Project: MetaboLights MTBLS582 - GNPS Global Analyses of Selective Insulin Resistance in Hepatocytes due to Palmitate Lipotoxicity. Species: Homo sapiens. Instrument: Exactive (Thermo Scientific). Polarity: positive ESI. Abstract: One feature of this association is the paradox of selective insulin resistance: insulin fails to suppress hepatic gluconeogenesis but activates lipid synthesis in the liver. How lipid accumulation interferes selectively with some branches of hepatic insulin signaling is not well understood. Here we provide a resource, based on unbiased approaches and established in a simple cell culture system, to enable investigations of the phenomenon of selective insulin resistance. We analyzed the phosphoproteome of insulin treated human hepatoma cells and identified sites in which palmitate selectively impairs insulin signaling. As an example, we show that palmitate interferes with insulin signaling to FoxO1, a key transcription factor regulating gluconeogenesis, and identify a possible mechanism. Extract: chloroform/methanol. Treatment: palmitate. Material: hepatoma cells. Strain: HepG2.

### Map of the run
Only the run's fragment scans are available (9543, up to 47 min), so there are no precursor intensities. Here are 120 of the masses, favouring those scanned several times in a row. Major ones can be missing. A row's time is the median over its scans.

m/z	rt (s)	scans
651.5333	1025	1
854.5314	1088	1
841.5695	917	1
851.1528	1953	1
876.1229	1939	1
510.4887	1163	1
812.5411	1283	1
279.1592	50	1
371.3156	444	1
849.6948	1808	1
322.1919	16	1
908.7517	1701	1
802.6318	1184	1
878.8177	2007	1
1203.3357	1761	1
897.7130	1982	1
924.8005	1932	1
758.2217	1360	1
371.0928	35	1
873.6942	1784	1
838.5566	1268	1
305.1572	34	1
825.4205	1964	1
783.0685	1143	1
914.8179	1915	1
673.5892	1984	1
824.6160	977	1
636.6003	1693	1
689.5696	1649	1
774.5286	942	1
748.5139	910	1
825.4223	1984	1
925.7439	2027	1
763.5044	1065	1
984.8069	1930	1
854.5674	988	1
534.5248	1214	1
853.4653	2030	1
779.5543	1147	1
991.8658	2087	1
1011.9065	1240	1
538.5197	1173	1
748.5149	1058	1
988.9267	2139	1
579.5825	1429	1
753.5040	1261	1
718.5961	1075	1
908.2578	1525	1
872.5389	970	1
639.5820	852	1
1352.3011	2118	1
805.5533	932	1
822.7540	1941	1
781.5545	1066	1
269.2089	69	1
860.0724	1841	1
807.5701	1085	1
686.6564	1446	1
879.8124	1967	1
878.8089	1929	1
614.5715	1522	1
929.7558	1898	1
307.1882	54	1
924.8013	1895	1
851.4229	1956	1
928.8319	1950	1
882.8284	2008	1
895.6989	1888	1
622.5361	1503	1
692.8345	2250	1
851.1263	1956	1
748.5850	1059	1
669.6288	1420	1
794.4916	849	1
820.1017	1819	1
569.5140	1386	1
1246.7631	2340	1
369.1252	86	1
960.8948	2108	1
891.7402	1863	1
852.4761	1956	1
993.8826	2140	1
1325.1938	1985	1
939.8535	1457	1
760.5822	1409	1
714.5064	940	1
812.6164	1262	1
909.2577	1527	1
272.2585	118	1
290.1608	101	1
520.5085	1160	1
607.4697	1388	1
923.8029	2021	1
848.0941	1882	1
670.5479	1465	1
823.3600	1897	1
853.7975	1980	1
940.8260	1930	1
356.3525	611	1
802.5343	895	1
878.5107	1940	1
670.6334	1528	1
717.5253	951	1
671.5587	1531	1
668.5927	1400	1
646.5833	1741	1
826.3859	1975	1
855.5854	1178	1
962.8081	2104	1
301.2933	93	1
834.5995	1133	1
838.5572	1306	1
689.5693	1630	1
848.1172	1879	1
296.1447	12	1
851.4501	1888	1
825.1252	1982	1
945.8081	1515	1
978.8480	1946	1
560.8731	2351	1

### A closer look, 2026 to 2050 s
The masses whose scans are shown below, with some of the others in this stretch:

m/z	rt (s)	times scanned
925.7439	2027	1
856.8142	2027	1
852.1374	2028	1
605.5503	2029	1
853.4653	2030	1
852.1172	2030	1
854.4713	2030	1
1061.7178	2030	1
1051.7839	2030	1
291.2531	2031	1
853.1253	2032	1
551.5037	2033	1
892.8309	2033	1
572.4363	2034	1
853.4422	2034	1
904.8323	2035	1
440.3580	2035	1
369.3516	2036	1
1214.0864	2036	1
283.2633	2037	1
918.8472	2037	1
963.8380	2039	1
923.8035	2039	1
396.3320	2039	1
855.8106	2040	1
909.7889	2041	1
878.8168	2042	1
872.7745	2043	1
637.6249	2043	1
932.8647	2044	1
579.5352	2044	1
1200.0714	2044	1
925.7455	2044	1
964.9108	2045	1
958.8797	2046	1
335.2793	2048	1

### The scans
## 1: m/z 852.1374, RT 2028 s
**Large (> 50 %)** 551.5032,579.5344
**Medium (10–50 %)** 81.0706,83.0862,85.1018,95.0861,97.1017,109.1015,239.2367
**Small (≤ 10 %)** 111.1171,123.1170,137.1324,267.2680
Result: Small ions: 109.1015 C8H13+, 95.0861 C7H11+, 85.1018 C6H13+, 83.0862 C6H11+, 81.0706 C6H9+.

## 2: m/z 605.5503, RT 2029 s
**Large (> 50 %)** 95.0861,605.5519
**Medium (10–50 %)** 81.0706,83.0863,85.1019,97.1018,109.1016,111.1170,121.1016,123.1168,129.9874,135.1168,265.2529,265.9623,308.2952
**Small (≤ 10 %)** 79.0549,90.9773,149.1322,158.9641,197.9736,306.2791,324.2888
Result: Likely formula C39H74O5 ([M+H-H2O]+, ion C39H73O4+). (p = 0.90) Class: Glycerolipids.

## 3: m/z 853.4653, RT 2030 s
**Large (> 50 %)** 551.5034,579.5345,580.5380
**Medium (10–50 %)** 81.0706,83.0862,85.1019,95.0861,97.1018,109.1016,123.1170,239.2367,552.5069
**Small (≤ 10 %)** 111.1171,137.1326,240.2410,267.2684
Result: Small ions: 109.1016 C8H13+, 95.0861 C7H11+, 85.1019 C6H13+, 83.0862 C6H11+, 81.0706 C6H9+.

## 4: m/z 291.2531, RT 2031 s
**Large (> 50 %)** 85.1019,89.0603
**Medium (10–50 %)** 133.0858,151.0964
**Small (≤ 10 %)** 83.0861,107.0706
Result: Likely formula C16H34O4 ([M+H]+, ion C16H35O4+). (p = 1.00) Class: Organooxygen compounds.

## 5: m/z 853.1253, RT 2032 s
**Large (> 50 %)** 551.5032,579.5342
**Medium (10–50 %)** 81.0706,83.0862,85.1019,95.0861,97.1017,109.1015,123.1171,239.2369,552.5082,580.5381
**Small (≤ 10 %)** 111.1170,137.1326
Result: Small ions: 109.1015 C8H13+, 95.0861 C7H11+, 85.1019 C6H13+, 83.0862 C6H11+, 81.0706 C6H9+.

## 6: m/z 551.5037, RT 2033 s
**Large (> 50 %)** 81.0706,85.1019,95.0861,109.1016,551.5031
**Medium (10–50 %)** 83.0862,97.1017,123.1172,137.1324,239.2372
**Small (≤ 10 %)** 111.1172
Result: Ion formula C35H67O4+; adduct and structure open. (p = 1.00) Class: Glycerolipids.

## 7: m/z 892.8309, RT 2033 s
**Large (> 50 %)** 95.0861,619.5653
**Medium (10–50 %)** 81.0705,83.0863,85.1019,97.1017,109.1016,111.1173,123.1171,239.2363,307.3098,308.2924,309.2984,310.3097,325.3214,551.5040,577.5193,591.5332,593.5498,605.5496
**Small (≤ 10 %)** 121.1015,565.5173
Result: triacylglycerol; TG 53:1; C56H106O6; [M+NH4]+. Only the total of carbons and double bonds is known.

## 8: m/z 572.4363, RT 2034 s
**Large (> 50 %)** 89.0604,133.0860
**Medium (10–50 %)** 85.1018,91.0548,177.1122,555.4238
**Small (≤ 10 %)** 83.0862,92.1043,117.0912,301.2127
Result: Likely formula C28H58O10 ([M+NH4]+, ion C28H62NO10+). (p = 0.97). Class: Organooxygen compounds.
Ranked candidates for C28H58O10 [M+NH4]+: CCCCCCCCCCOCCOCCOCCOCCOCCOCCOCCOCCOCCO: 29% | CC(C)CCCCCCCOCCOCCOCCOCCOCCOCCOCCOCCOCCO: 5% | none of these: 66%

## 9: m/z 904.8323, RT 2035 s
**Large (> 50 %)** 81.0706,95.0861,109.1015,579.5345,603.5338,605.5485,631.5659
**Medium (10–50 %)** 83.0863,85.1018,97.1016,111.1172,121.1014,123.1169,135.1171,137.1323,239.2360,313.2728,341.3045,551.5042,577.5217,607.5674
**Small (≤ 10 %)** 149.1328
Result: [M+NH4]+ of TG 54:2, C57H106O6 (rule-based lipid annotation). Sum composition; the individual chains are not resolved.

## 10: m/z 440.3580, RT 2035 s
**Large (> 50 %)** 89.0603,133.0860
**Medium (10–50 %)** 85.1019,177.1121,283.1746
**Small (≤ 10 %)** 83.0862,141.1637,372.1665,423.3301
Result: Likely formula C22H46O7 ([M+NH4]+, ion C22H50NO7+). (p = 0.99). Class: Organooxygen compounds.
Ranked candidates for C22H46O7 [M+NH4]+: CCCCCCCCCCOCCOCCOCCOCCOCCOCCO: 45% | CC(C)CCCCCCCOCCOCCOCCOCCOCCOCCO: 6% | none of these: 49%

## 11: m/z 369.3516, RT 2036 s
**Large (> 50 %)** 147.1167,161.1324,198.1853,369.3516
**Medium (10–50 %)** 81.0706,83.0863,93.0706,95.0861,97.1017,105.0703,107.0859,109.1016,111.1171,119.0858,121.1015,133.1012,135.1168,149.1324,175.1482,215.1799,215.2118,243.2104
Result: Ion formula C27H45+; adduct and structure open. (p = 1.00). Class: Steroids and steroid derivatives.
Ranked candidates: Cholesterol, CC(C)CCCC(C)C1CCC2C3CC=C4CC(O)CCC4(C)C3CCC12C as [M+H-H2O]+: 29% | 5-beta-cholestan-3-beta,6-beta-diol, CC(C)CCCC(C)C1CCC2C3CC(O)C4CC(O)CCC4(C)C3CCC12C as [M+H-2H2O]+: 10% | CC(C)CCCC(C)C1CCC2C3CCC4CC(O)CC(O)C4(C)C3CCC12C as [M+H-2H2O]+: 5% | 5beta-cholestane-3alpha,7alpha-diol, CC(C)CCCC(C)C1CCC2C3C(O)CC4CC(O)CCC4(C)C3CCC12C as [M+H-2H2O]+: 4% | 5alpha-Hydroxycholesterol, CC(C)CCCC(C)C1CCC2C3CCC4(O)CC(O)CCC4(C)C3CCC12C as [M+H-2H2O]+: 3% | none of these: 49%

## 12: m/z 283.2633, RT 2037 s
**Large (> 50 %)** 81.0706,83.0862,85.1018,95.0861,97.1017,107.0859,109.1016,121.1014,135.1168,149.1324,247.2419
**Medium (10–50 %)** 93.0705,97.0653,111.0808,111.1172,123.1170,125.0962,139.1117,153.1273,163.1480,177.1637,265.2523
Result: Ion formula C18H35O2+; adduct and structure open. (p = 1.00)

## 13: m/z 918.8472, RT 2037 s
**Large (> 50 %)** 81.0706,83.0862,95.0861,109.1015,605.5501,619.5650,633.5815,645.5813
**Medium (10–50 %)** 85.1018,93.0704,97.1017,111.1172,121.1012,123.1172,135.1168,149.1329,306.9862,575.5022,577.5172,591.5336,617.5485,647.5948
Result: [M+NH4]+ of TG 55:2, C58H108O6 (rule-based lipid annotation).

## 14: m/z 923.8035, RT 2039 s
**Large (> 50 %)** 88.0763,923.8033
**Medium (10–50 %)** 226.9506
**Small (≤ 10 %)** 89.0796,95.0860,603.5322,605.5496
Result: Appears at about the same time as scan 13, and together they fit one molecule, C58H108O6, as [M+NH4]+ there and [M+Na]+ here. That would make the ion C58H108NaO6+.

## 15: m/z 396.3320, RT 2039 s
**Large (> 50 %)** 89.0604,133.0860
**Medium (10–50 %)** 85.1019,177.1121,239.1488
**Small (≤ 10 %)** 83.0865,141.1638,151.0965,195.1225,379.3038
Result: Likely formula C20H42O6 ([M+NH4]+, ion C20H46NO6+). (p = 0.97). Class: Organooxygen compounds.
Ranked candidates for C20H42O6 [M+NH4]+: 2-[2-[2-[2-(2-decoxyethoxy)ethoxy]ethoxy]ethoxy]ethanol, CCCCCCCCCCOCCOCCOCCOCCOCCO: 52% | CCCCC(C)CCCCOCCOCCOCCOCCOCCO: 6% | CCCCCCC(C)CCOCCOCCOCCOCCOCCO: 5% | CC(C)CCCCCCCOCCOCCOCCOCCOCCO: 4% | CCCCCC(C)CCCOCCOCCOCCOCCOCCO: 4% | none of these: 29%

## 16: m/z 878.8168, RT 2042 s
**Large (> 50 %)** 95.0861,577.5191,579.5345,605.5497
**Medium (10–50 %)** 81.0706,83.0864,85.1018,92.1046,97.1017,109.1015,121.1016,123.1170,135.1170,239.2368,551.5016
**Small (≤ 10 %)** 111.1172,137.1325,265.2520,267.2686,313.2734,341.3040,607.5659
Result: triacylglycerol; TG 52:1; C55H104O6; [M+NH4]+.

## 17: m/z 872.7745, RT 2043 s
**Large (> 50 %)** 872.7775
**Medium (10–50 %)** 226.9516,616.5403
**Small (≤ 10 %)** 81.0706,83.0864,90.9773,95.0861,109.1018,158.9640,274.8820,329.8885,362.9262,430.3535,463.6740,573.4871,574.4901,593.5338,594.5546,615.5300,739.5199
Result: Tentative composition C54H104NaO6+. The selected precursor is its M+1 isotope peak.

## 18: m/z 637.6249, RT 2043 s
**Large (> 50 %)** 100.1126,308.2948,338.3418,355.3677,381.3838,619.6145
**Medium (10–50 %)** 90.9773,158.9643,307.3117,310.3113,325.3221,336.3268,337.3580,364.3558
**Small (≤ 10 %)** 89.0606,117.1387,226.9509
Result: Likely formula C40H80N2O3 ([M+H]+, ion C40H81N2O3+).

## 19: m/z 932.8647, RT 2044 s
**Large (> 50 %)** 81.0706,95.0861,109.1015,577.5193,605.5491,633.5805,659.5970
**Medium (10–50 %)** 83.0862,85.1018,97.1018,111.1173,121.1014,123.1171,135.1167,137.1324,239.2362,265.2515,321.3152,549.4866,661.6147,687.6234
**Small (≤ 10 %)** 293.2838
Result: Level 3: TG 56:2 | C59H110O6 | [M+NH4]+. Sum composition; the individual chains are not resolved.

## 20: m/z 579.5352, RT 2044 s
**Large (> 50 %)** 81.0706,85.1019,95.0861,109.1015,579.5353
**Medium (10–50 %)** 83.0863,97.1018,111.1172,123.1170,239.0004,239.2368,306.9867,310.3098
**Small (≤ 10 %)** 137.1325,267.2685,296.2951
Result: Ion formula C37H71O4+; adduct and structure open. (p = 0.99) Class: Glycerolipids.

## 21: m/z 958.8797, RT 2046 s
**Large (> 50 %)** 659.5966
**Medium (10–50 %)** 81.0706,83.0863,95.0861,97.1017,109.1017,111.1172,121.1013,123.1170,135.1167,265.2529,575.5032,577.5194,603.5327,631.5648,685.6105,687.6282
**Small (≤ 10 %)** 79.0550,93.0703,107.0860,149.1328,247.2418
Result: Lipid: TG 58:3 (C61H112O6, [M+NH4]+). Sum composition; the individual chains are not resolved.

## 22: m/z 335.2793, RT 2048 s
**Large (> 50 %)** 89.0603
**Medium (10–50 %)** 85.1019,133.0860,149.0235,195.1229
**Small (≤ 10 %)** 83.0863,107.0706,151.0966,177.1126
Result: Likely formula C18H38O5 ([M+H]+, ion C18H39O5+). (p = 0.98) Class: Organooxygen compounds.

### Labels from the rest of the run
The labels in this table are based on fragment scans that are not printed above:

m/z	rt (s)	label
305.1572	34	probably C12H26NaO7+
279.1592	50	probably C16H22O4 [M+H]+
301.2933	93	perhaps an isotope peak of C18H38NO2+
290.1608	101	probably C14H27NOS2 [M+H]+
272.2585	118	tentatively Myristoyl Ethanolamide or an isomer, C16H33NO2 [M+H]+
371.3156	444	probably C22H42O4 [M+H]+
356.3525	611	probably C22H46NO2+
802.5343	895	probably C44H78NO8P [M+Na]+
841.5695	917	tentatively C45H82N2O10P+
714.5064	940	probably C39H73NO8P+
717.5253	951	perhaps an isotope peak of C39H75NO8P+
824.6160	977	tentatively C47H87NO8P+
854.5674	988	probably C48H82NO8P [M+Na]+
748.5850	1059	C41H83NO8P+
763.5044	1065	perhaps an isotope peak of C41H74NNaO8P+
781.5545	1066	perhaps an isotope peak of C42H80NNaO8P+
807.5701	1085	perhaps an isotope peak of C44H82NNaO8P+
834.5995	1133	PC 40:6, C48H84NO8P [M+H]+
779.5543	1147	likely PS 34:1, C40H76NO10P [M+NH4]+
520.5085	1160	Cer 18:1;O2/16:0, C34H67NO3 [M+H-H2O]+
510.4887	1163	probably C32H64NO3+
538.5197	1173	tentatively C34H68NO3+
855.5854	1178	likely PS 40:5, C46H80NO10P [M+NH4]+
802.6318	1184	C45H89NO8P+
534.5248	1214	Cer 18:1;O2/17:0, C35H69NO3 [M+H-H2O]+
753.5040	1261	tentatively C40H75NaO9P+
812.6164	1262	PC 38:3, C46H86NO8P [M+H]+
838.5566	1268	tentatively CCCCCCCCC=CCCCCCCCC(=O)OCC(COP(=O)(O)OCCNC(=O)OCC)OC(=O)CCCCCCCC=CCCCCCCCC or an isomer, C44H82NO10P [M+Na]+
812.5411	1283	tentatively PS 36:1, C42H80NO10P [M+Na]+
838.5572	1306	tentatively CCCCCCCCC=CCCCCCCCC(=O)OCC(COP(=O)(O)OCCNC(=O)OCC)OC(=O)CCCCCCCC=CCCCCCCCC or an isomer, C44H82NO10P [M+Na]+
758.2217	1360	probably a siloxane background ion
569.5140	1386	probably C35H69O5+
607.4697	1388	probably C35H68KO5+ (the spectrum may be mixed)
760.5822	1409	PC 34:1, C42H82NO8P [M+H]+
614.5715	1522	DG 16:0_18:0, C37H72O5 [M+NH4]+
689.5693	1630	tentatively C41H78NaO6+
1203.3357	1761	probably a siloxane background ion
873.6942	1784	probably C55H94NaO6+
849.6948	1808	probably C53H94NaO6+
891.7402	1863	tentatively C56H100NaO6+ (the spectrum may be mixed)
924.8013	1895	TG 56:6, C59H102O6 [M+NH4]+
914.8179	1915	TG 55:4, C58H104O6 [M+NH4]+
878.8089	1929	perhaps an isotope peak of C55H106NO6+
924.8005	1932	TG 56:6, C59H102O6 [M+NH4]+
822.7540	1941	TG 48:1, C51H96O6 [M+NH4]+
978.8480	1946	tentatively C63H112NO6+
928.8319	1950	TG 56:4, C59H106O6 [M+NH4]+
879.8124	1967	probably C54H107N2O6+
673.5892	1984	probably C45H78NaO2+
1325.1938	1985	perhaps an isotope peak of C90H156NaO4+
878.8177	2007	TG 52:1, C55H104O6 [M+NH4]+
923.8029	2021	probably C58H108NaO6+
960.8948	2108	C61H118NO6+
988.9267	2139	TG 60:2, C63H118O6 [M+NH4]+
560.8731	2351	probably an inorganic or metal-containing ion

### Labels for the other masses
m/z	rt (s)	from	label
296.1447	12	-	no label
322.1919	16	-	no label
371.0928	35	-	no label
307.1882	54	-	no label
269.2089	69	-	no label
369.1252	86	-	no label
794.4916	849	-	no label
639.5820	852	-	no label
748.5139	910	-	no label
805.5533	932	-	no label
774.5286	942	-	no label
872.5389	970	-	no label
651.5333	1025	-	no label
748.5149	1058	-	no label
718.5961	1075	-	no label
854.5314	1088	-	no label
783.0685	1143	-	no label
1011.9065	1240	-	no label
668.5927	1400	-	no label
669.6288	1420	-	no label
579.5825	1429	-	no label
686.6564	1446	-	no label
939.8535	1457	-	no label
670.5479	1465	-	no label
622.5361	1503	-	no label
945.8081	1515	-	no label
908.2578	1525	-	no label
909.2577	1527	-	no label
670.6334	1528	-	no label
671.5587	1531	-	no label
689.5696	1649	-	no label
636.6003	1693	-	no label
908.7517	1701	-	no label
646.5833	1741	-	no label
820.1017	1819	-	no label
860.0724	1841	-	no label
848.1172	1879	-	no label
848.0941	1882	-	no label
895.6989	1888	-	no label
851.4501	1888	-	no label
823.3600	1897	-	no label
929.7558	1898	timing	probably [M+Na]+ of the molecule that gives 924.8013 (TG 56:6)
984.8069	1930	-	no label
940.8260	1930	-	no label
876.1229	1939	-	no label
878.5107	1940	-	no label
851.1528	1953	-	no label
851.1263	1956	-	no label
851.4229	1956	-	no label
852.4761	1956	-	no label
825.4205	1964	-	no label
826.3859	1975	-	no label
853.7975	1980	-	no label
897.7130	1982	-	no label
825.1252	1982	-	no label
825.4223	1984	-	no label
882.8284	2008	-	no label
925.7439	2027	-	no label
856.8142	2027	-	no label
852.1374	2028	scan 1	no label
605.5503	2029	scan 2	probably C39H74O5 [M+H-H2O]+
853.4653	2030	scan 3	no label
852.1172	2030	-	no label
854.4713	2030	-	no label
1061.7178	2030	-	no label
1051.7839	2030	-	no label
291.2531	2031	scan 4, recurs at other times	probably C16H34O4 [M+H]+ (perhaps background, or a peak's tail)
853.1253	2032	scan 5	no label
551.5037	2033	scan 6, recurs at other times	C35H67O4+ (perhaps background, or a peak's tail)
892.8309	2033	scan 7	TG 53:1, C56H106O6 [M+NH4]+
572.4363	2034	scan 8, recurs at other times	probably C28H58O10 [M+NH4]+ (perhaps background, or a peak's tail)
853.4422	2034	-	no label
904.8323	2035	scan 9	TG 54:2, C57H106O6 [M+NH4]+
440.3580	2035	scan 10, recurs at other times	probably C22H46O7 [M+NH4]+ (perhaps background, or a peak's tail)
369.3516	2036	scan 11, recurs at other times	C27H45+ (perhaps background, or a peak's tail)
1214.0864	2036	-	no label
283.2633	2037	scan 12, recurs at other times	C18H35O2+ (perhaps background, or a peak's tail)
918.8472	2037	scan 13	TG 55:2, C58H108O6 [M+NH4]+
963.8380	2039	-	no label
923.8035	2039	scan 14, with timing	probably [M+Na]+ of the molecule that gives 918.8472 (TG 55:2)
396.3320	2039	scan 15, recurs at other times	probably C20H42O6 [M+NH4]+ (perhaps background, or a peak's tail)
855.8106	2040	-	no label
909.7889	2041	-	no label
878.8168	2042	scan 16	TG 52:1, C55H104O6 [M+NH4]+
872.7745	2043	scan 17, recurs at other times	perhaps an isotope peak of C54H104NaO6+ (perhaps background, or a peak's tail)
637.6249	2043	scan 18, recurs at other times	probably C40H80N2O3 [M+H]+ (perhaps background, or a peak's tail)
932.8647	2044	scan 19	TG 56:2, C59H110O6 [M+NH4]+
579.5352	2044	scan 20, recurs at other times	C37H71O4+ (perhaps background, or a peak's tail)
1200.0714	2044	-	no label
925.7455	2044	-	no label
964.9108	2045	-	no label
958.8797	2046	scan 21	TG 58:3, C61H112O6 [M+NH4]+
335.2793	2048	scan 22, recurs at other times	probably C18H38O5 [M+H]+ (perhaps background, or a peak's tail)
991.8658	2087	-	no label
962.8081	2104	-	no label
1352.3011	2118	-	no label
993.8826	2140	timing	probably [M+Na]+ of the molecule that gives 988.9267 (TG 60:2)
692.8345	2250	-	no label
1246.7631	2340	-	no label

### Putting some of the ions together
- At 1895 s, 2 masses probably come from one molecule, TG 56:6 (C59H102O6): 924.8013 [M+NH4]+ and 929.7558 [M+Na]+.
- At 2037 s, 2 masses probably come from one molecule, TG 55:2 (C58H108O6): 918.8472 [M+NH4]+ and 923.8035 [M+Na]+.
- At 2139 s, 2 masses probably come from one molecule, TG 60:2 (C63H118O6): 988.9267 [M+NH4]+ and 993.8826 [M+Na]+.